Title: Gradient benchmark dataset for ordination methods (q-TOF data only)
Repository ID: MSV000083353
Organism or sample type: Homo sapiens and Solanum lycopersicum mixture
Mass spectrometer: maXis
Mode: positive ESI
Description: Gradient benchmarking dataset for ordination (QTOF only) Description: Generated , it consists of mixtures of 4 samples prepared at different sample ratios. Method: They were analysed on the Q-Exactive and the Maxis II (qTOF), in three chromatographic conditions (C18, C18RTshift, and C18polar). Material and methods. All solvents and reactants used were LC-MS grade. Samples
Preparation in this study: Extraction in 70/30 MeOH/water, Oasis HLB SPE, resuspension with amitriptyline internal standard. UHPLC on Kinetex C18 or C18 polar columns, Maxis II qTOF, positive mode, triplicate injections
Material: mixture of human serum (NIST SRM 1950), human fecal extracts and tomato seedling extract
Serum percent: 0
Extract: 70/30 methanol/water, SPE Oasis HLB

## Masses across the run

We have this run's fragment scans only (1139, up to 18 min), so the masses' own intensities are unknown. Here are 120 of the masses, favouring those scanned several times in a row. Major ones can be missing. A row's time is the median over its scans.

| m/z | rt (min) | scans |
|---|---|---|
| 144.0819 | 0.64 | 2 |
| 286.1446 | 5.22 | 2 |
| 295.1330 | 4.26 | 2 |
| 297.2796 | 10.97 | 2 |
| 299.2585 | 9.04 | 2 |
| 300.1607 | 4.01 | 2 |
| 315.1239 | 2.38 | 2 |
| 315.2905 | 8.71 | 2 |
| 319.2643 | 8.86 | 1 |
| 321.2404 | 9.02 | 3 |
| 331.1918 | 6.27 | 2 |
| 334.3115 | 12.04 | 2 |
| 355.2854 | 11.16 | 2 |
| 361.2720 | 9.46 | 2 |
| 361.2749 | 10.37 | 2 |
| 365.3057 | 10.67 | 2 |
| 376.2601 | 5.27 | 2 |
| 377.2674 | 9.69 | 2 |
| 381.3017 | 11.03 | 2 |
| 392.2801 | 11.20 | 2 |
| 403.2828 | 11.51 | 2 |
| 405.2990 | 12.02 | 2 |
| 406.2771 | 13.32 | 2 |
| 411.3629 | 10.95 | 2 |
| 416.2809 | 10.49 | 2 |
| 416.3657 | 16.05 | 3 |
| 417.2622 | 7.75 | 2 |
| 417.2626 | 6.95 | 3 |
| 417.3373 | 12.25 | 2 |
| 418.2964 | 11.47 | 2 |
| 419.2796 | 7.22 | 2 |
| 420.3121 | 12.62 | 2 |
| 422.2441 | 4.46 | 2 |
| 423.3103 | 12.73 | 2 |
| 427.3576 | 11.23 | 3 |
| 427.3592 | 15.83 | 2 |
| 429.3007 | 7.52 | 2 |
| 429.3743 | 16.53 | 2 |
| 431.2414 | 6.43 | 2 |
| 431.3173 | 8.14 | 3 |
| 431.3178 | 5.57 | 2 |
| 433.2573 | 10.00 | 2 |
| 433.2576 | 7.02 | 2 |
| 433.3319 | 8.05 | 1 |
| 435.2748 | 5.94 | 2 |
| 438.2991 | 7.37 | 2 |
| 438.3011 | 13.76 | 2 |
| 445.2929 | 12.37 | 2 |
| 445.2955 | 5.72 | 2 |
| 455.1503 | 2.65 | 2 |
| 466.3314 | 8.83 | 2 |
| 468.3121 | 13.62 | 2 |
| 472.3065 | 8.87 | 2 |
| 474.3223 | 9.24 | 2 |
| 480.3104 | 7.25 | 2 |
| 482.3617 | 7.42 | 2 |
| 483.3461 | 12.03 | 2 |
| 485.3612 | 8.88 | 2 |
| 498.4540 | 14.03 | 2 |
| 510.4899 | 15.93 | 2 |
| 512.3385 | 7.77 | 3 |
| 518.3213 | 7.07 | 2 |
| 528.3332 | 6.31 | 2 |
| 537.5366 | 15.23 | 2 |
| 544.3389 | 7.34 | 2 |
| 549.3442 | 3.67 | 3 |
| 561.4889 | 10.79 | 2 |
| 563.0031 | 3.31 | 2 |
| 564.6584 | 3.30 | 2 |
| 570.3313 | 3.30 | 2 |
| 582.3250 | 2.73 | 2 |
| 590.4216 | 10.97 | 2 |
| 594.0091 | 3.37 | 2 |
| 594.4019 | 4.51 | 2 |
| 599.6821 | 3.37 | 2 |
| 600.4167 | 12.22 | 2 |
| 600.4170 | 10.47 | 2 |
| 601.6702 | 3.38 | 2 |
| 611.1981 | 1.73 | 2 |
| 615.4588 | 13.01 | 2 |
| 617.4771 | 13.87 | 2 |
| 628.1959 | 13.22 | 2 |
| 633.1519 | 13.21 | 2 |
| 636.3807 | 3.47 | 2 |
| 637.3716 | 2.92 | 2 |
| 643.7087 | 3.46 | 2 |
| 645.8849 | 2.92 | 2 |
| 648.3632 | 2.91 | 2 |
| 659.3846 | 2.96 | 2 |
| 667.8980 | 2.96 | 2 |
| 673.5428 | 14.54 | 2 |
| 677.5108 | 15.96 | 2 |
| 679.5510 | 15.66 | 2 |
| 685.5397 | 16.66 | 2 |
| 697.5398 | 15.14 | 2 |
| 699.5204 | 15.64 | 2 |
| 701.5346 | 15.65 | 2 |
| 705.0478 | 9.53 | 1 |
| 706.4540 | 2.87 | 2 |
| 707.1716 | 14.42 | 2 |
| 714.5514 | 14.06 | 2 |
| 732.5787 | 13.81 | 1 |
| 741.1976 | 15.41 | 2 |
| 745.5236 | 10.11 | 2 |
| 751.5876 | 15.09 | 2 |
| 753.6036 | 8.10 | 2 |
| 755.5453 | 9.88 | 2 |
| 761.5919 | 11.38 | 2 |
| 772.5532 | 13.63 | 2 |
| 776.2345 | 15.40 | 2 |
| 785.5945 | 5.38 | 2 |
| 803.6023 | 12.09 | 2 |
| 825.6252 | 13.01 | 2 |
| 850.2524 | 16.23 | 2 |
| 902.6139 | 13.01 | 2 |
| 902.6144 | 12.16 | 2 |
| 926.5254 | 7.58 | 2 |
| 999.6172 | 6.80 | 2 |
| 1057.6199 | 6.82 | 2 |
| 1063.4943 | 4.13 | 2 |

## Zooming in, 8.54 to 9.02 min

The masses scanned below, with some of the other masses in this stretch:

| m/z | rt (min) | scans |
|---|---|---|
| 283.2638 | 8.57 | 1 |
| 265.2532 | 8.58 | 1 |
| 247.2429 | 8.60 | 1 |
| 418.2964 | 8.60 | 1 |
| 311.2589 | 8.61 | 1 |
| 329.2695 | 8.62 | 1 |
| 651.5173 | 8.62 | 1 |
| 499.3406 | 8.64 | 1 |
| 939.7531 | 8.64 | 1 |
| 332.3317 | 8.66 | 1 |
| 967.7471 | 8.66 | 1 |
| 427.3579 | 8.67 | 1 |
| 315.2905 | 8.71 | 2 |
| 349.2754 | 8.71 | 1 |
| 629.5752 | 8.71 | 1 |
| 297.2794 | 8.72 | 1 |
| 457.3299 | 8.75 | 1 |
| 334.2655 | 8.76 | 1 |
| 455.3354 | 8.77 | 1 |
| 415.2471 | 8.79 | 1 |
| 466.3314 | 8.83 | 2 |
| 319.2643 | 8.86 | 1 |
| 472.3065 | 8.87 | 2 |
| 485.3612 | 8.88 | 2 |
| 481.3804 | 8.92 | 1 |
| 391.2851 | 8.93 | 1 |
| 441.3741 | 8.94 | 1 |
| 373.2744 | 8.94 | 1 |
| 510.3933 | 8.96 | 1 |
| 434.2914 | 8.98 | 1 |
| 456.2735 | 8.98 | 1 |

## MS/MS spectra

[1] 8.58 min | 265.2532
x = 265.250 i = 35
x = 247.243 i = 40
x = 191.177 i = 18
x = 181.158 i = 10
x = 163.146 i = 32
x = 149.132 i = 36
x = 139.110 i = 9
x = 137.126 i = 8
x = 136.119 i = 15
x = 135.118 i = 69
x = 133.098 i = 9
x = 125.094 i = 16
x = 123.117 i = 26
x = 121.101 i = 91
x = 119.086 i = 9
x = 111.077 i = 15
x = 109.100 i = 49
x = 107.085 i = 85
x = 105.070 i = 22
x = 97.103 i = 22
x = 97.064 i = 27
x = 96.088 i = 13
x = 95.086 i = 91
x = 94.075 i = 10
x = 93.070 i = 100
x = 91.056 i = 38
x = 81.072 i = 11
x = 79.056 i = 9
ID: Composition C18H33O+; not identified further. Estimated probability 1.00.
Annotated peaks:
93.070 C7H9+
95.086 C7H11+
97.064 C6H9O+
105.070 C8H9+
107.085 C8H11+
119.086 C9H11+
121.101 C9H13+
123.117 C9H15+
135.118 C10H15+
149.132 C11H17+
181.158 C12H21O+ (C6H12 lost)
247.243 C18H31+ (H2O lost)
265.250 C18H33O+ (precursor)

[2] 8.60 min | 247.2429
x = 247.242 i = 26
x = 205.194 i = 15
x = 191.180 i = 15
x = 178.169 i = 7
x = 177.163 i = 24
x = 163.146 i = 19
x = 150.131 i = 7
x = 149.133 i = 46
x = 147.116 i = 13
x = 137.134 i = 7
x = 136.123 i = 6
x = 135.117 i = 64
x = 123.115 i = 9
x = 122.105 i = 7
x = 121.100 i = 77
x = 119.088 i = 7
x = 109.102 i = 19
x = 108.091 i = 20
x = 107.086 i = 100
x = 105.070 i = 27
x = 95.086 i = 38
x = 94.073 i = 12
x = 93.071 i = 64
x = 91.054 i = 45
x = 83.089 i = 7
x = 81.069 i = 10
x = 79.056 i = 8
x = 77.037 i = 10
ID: Composition C18H31+; not identified further. Estimated probability 1.00.
Annotated peaks:
81.069 C6H9+
91.054 C7H7+
93.071 C7H9+
95.086 C7H11+
105.070 C8H9+
107.086 C8H11+
109.102 C8H13+
135.117 C10H15+
147.116 C11H15+
149.133 C11H17+ (C7H14 lost)
177.163 C13H21+ (C5H10 lost)
191.180 C14H23+ (C4H8 lost)
247.242 C18H31+ (precursor)

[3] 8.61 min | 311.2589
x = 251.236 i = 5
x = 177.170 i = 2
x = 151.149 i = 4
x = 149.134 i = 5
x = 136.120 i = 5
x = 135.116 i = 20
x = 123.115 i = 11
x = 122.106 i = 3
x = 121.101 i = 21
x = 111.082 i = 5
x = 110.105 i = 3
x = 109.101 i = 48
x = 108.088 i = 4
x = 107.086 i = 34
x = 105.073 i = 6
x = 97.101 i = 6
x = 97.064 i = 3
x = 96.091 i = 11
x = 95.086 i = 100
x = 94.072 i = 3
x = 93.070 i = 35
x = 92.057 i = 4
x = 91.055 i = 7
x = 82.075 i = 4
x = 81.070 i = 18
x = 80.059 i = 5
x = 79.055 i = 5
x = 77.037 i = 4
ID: Composition C19H35O3+; not identified further. Estimated probability 1.00.
Annotated peaks:
79.055 C6H7+
81.070 C6H9+
91.055 C7H7+
93.070 C7H9+
95.086 C7H11+
97.101 C7H13+
107.086 C8H11+
109.101 C8H13+
111.082 C7H11O+
121.101 C9H13+
135.116 C10H15+
151.149 C11H19+

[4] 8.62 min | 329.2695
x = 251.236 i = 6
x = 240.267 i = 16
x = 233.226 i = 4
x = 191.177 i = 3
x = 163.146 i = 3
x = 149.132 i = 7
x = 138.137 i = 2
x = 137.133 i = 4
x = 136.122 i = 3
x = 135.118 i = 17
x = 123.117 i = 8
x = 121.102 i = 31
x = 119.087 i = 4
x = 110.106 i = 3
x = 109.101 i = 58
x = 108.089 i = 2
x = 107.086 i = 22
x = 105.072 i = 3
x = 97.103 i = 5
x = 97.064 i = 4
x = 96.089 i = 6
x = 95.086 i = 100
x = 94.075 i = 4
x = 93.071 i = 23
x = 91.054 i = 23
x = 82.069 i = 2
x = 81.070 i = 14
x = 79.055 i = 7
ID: [M+H]+ of C19H36O4. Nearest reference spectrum 1,2-dihydroxyheptadec-16-en-4-yl acetate, CC(=O)OC(CCCCCCCCCCCC=C)CC(O)CO; the fit is partial, so an isomer is as likely. Could also be Avocadene 2-acetate.
Annotated peaks:
79.055 C6H7+
81.070 C6H9+
91.054 C7H7+
93.071 C7H9+
95.086 C7H11+
107.086 C8H11+
109.101 C8H13+
121.102 C9H13+
123.117 C9H15+
135.118 C10H15+
137.133 C10H17+
149.132 C11H17+
233.226 C17H29+
251.236 C17H31O+ (C2H6O3 lost)

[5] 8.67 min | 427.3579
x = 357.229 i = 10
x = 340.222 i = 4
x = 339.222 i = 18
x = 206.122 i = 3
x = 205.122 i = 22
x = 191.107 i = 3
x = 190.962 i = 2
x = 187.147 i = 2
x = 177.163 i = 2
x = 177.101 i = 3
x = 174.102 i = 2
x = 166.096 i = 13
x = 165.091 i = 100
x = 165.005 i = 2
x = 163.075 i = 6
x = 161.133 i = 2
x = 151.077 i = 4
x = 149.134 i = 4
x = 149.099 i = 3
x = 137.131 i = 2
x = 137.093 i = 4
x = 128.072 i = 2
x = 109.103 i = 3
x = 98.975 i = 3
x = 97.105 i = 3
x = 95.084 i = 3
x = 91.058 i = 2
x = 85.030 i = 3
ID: C29H47O2+; most likely C29H46O2 as [M+H]+. No structure assigned. A better scan would help confirm this. Estimated probability 0.72.
Annotated peaks:
149.134 C11H17+
165.091 C10H13O2+
205.122 C13H17O2+

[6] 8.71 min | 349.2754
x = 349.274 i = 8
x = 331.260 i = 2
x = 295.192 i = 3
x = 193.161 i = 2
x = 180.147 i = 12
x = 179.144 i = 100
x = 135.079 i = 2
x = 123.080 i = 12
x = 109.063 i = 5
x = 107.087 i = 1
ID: [M+H]+ of C22H36O3; a weak lead is 12,15-Epoxy-13,14-dimethyleicosa-10,12,14-trienoic acid, CCCCCc1oc(C=CCCCCCCCCC(=O)O)c(C)c1C or something close to it. Estimated probability 0.51.
Annotated peaks:
123.080 C8H11O+
179.144 C12H19O+
349.274 C22H37O3+ (precursor)
Structure candidates for C22H36O3 [M+H]+, most likely first:
12,15-Epoxy-13,14-dimethyleicosa-10,12,14-trienoic acid, CCCCCc1oc(C=CCCCCCCCCC(=O)O)c(C)c1C (40%)
10-(4-octylfuran-3-yl)dec-8-enoic acid, CCCCCCCCc1cocc1CC=CCCCCCCC(=O)O (4%)
something else (56%)

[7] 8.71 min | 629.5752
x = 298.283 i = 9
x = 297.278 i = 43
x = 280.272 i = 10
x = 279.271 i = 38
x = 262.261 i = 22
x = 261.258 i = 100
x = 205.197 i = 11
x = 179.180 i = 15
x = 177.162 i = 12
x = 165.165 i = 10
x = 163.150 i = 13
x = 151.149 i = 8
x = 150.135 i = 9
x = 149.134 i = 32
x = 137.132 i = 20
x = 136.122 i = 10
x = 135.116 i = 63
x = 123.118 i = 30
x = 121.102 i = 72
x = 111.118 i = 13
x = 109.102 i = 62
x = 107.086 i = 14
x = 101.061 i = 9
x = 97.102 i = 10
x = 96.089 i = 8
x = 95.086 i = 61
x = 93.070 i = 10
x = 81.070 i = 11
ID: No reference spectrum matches. Formula candidates: C38H77O6+ 0.22. Fragments with one fitting formula: 151.149 C11H19+, 137.132 C10H17+, 135.116 C10H15+, 121.102 C9H13+, 111.118 C8H15+, 109.102 C8H13+, 107.086 C8H11+, 95.086 C7H11+, 93.070 C7H9+, 81.070 C6H9+.

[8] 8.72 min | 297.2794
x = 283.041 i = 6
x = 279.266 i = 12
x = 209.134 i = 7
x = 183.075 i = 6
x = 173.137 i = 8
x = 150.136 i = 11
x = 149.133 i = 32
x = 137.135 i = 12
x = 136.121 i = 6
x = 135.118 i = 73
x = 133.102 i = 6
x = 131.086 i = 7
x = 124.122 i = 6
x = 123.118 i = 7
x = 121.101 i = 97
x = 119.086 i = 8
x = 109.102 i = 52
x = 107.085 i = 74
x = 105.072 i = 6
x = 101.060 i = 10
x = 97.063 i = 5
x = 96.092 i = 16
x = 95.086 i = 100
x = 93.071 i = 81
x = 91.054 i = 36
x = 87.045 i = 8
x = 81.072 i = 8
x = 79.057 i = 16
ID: Composition C19H37O2+; not identified further. Estimated probability 1.00.
Annotated peaks:
87.045 C4H7O2+
91.054 C7H7+
93.071 C7H9+
95.086 C7H11+
101.060 C5H9O2+
107.085 C8H11+
109.102 C8H13+
119.086 C9H11+
121.101 C9H13+
133.102 C10H13+
135.118 C10H15+
149.133 C11H17+

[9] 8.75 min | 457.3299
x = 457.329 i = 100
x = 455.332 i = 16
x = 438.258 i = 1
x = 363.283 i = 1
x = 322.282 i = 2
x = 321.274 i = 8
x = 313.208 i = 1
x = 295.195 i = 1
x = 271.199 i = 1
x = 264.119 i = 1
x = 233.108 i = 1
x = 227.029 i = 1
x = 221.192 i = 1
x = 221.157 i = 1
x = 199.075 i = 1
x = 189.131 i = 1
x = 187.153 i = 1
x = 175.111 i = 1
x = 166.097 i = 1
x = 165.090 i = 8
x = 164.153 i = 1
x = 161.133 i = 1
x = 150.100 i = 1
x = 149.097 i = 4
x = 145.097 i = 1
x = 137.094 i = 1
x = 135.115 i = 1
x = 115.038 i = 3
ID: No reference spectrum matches. No confident formula. Fragments with one fitting formula: 161.133 C12H17+, 145.097 C6H13N2O2+.

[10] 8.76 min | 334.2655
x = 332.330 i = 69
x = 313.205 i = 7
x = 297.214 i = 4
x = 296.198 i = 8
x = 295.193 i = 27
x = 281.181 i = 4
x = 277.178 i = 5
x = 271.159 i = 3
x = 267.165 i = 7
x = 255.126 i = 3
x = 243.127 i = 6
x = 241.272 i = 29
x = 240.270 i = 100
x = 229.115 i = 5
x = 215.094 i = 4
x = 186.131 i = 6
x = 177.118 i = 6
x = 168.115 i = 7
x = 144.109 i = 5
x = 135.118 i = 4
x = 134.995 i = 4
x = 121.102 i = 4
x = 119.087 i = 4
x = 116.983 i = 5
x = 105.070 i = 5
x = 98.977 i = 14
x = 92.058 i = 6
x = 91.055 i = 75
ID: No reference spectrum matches. No confident formula. Fragments with one fitting formula: 105.070 C8H9+, 91.055 C7H7+.

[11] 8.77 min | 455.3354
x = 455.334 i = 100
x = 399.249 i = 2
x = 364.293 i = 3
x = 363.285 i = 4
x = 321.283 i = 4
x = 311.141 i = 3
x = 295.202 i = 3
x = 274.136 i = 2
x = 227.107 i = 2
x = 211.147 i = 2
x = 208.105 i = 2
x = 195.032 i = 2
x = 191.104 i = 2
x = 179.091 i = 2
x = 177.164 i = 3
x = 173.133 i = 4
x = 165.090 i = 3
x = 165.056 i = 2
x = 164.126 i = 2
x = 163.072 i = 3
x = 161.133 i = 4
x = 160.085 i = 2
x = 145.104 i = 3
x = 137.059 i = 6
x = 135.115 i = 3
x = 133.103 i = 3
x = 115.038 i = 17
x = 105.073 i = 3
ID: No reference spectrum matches. No confident formula. Fragments with one fitting formula: 173.133 C13H17+, 161.133 C12H17+.

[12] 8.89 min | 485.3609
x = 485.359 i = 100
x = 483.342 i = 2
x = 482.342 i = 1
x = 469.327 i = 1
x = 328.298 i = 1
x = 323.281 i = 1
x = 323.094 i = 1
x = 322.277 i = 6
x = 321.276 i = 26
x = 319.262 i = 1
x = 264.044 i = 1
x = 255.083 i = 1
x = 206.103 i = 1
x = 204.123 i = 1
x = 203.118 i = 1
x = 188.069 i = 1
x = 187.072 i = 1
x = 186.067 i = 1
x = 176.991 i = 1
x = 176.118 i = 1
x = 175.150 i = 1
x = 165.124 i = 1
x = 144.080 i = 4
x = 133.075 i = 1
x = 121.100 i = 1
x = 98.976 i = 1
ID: C29H50NaO4+; most likely C29H50O4 as [M+Na]+. No structure assigned. Estimated probability 0.89. Class: Prenol lipids. Another ion of the same compound would help confirm this.
Annotated peaks:
187.072 C10H12NaO2+
321.276 C19H38NaO2+
485.359 C29H50NaO4+ (precursor)

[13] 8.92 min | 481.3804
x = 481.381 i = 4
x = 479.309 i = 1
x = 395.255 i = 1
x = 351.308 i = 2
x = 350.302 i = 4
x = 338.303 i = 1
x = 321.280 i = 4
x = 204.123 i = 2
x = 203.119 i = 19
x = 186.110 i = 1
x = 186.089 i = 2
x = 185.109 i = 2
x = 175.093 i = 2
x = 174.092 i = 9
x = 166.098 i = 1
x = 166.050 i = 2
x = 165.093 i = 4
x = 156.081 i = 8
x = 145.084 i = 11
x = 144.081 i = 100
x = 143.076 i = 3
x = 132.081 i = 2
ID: C31H49N2O2+; most likely C31H48N2O2 as [M+H]+. No structure assigned. Estimated probability 0.87.
Annotated peaks:
144.081 C10H10N+
156.081 C11H10N+
174.092 C11H12NO+
203.119 C12H15N2O+
321.280 C21H37O2+
481.381 C31H49N2O2+ (precursor)

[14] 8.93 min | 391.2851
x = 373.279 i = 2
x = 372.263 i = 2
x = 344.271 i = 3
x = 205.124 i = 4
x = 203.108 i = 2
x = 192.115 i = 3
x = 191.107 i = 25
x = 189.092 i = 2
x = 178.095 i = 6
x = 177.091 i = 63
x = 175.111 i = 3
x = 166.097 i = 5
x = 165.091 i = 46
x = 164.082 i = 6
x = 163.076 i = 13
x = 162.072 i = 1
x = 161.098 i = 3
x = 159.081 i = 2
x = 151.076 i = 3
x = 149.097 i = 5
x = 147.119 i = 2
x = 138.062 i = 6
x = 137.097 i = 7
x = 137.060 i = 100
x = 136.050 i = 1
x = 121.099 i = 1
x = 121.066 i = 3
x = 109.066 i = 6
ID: C24H39O4+; most likely C24H38O4 as [M+H]+. No structure assigned. Estimated probability 0.78.
Annotated peaks:
109.066 C7H9O+
137.060 C8H9O2+
137.097 C9H13O+
149.097 C10H13O+
163.076 C10H11O2+
165.091 C10H13O2+
177.091 C11H13O2+
191.107 C12H15O2+
Structure candidates for C24H38O4 [M+H]+, most likely first:
Cc1cc(O)cc2c1OC(C)(CCCC(C)CCCC(C)CCC(=O)O)CC2 (in silico) (10%)
something else (90%)

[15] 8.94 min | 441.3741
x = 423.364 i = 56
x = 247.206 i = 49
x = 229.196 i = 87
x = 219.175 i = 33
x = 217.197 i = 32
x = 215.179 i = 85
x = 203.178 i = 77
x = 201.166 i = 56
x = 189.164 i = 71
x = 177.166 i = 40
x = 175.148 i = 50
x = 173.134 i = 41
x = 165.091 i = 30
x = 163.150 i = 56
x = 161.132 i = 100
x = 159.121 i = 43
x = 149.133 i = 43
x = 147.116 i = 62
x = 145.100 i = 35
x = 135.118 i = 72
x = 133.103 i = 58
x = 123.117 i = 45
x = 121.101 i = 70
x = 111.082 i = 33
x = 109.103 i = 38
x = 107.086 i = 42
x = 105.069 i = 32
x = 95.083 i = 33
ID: Composition C30H49O2+; not identified further. Estimated probability 1.00. Class: Prenol lipids.
Annotated peaks:
105.069 C8H9+
107.086 C8H11+
121.101 C9H13+
123.117 C9H15+
135.118 C10H15+
147.116 C11H15+
149.133 C11H17+
165.091 C10H13O2+
175.148 C13H19+
189.164 C14H21+
215.179 C16H23+
219.175 C15H23O+
229.196 C17H25+
247.206 C17H27O+
423.364 C30H47O+ (H2O lost)

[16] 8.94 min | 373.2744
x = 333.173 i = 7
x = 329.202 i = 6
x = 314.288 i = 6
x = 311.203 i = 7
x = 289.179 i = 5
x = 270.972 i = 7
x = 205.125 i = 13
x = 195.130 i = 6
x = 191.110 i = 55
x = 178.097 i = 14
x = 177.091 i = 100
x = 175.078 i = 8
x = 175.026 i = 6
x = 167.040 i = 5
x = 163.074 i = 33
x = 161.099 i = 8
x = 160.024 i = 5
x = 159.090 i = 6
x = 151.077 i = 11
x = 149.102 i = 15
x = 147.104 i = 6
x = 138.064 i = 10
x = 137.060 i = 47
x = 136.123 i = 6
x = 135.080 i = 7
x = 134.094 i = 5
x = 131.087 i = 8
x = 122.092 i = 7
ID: Appears at about the same time as scan 14, and the two masses fit one molecule, C24H38O4, as [M+H]+ there and [M+H-H2O]+ here. So this ion is probably C24H37O3+.
Annotated peaks:
135.080 C9H11O+
137.060 C8H9O2+
177.091 C11H13O2+

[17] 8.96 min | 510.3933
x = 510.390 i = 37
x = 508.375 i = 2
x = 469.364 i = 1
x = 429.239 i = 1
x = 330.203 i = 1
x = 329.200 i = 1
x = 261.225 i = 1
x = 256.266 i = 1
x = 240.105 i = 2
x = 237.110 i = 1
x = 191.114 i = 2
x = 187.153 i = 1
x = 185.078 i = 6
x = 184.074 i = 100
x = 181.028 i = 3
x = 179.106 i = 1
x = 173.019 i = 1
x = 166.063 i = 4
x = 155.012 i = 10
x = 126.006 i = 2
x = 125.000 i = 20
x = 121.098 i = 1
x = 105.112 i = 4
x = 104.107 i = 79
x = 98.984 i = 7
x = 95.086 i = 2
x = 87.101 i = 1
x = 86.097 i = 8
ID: LPC O-18:0, C26H56NO6P, [M+H]+ (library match).
Annotated peaks:
86.097 C5H12N+
98.984 H4O4P+
104.107 C5H14NO+
125.000 C2H6O4P+
166.063 C5H13NO3P+
184.074 C5H15NO4P+
510.390 C26H57NO6P+ (precursor)

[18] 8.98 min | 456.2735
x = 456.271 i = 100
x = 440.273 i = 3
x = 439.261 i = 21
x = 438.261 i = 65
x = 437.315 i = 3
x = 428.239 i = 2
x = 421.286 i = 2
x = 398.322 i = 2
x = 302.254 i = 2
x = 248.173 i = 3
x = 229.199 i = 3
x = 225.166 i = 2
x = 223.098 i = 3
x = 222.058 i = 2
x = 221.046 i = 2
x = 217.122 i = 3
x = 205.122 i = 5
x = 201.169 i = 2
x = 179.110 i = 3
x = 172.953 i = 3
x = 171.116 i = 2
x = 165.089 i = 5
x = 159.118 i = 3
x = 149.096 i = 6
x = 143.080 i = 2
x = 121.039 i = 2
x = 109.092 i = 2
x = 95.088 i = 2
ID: Tentative composition C25H39NNaO5+. A better scan would help confirm this. Estimated probability 0.72.
Annotated peaks:
149.096 C10H13O+
159.118 C12H15+
165.089 C8H14NaO2+
205.122 C13H17O2+
217.122 C14H17O2+
223.098 C12H15O4+
438.261 C25H37NNaO4+ (H2O lost)
456.271 C25H39NNaO5+ (precursor)

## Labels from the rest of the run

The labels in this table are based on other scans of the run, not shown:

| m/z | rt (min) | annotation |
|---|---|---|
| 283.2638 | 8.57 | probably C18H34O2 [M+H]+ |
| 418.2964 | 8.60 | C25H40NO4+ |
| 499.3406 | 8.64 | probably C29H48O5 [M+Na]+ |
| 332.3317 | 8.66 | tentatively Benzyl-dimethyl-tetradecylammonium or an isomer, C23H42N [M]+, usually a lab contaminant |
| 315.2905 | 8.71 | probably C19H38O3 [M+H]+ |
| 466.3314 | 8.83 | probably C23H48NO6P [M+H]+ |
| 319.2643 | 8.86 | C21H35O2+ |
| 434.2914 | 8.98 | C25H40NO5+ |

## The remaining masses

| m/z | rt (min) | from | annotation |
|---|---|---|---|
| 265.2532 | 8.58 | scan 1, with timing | probably [M+H-H2O]+ of the molecule that gives 283.2638 (C18H34O2) |
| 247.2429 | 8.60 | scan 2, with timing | probably [M+H-2H2O]+ of the molecule that gives 283.2638 (C18H34O2) |
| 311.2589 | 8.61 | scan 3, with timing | probably [M+H-H2O]+ of the molecule that gives 329.2695 (tentatively 1,2-dihydroxyheptadec-16-en-4-yl acetate or an isomer) |
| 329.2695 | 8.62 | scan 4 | tentatively 1,2-dihydroxyheptadec-16-en-4-yl acetate or an isomer, C19H36O4 [M+H]+ |
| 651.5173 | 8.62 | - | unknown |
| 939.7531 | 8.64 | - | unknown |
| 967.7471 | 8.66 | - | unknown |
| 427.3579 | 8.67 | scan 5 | probably C29H46O2 [M+H]+ |
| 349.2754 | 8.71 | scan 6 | tentatively 12,15-Epoxy-13,14-dimethyleicosa-10,12,14-trienoic acid or an isomer, C22H36O3 [M+H]+ |
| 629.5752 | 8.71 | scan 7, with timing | probably [2M+H]+ of the molecule that gives 315.2905 (C19H38O3) |
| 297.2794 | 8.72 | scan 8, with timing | probably [M+H-H2O]+ of the molecule that gives 315.2905 (C19H38O3) |
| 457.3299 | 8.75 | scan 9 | unknown |
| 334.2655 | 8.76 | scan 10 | unknown |
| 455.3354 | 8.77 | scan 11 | unknown |
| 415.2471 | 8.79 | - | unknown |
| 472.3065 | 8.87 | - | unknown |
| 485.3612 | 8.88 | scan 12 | probably C29H50O4 [M+Na]+ |
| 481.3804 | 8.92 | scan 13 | probably C31H48N2O2 [M+H]+ |
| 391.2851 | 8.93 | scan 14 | probably C24H38O4 [M+H]+ |
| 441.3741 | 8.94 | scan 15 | C30H49O2+ |
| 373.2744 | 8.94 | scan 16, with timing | probably [M+H-H2O]+ of the molecule that gives 391.2851 (C24H38O4) |
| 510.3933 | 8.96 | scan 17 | putatively LPC O-18:0, C26H56NO6P [M+H]+ |
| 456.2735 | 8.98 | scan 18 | tentatively C25H39NNaO5+ |

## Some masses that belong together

- At 8.57 min, 3 masses probably come from one molecule, C18H34O2: 283.2638 [M+H]+, 265.2532 [M+H-H2O]+ and 247.2429 [M+H-2H2O]+.
- At 8.62 min, 2 masses probably come from one molecule, tentatively 1,2-dihydroxyheptadec-16-en-4-yl acetate or an isomer (C19H36O4): 329.2695 [M+H]+ and 311.2589 [M+H-H2O]+.
- At 8.71 min, 3 masses probably come from one molecule, C19H38O3: 315.2905 [M+H]+, 297.2794 [M+H-H2O]+ and 629.5752 [2M+H]+.
- At 8.93 min, 2 masses probably come from one molecule, C24H38O4: 391.2851 [M+H]+ and 373.2744 [M+H-H2O]+.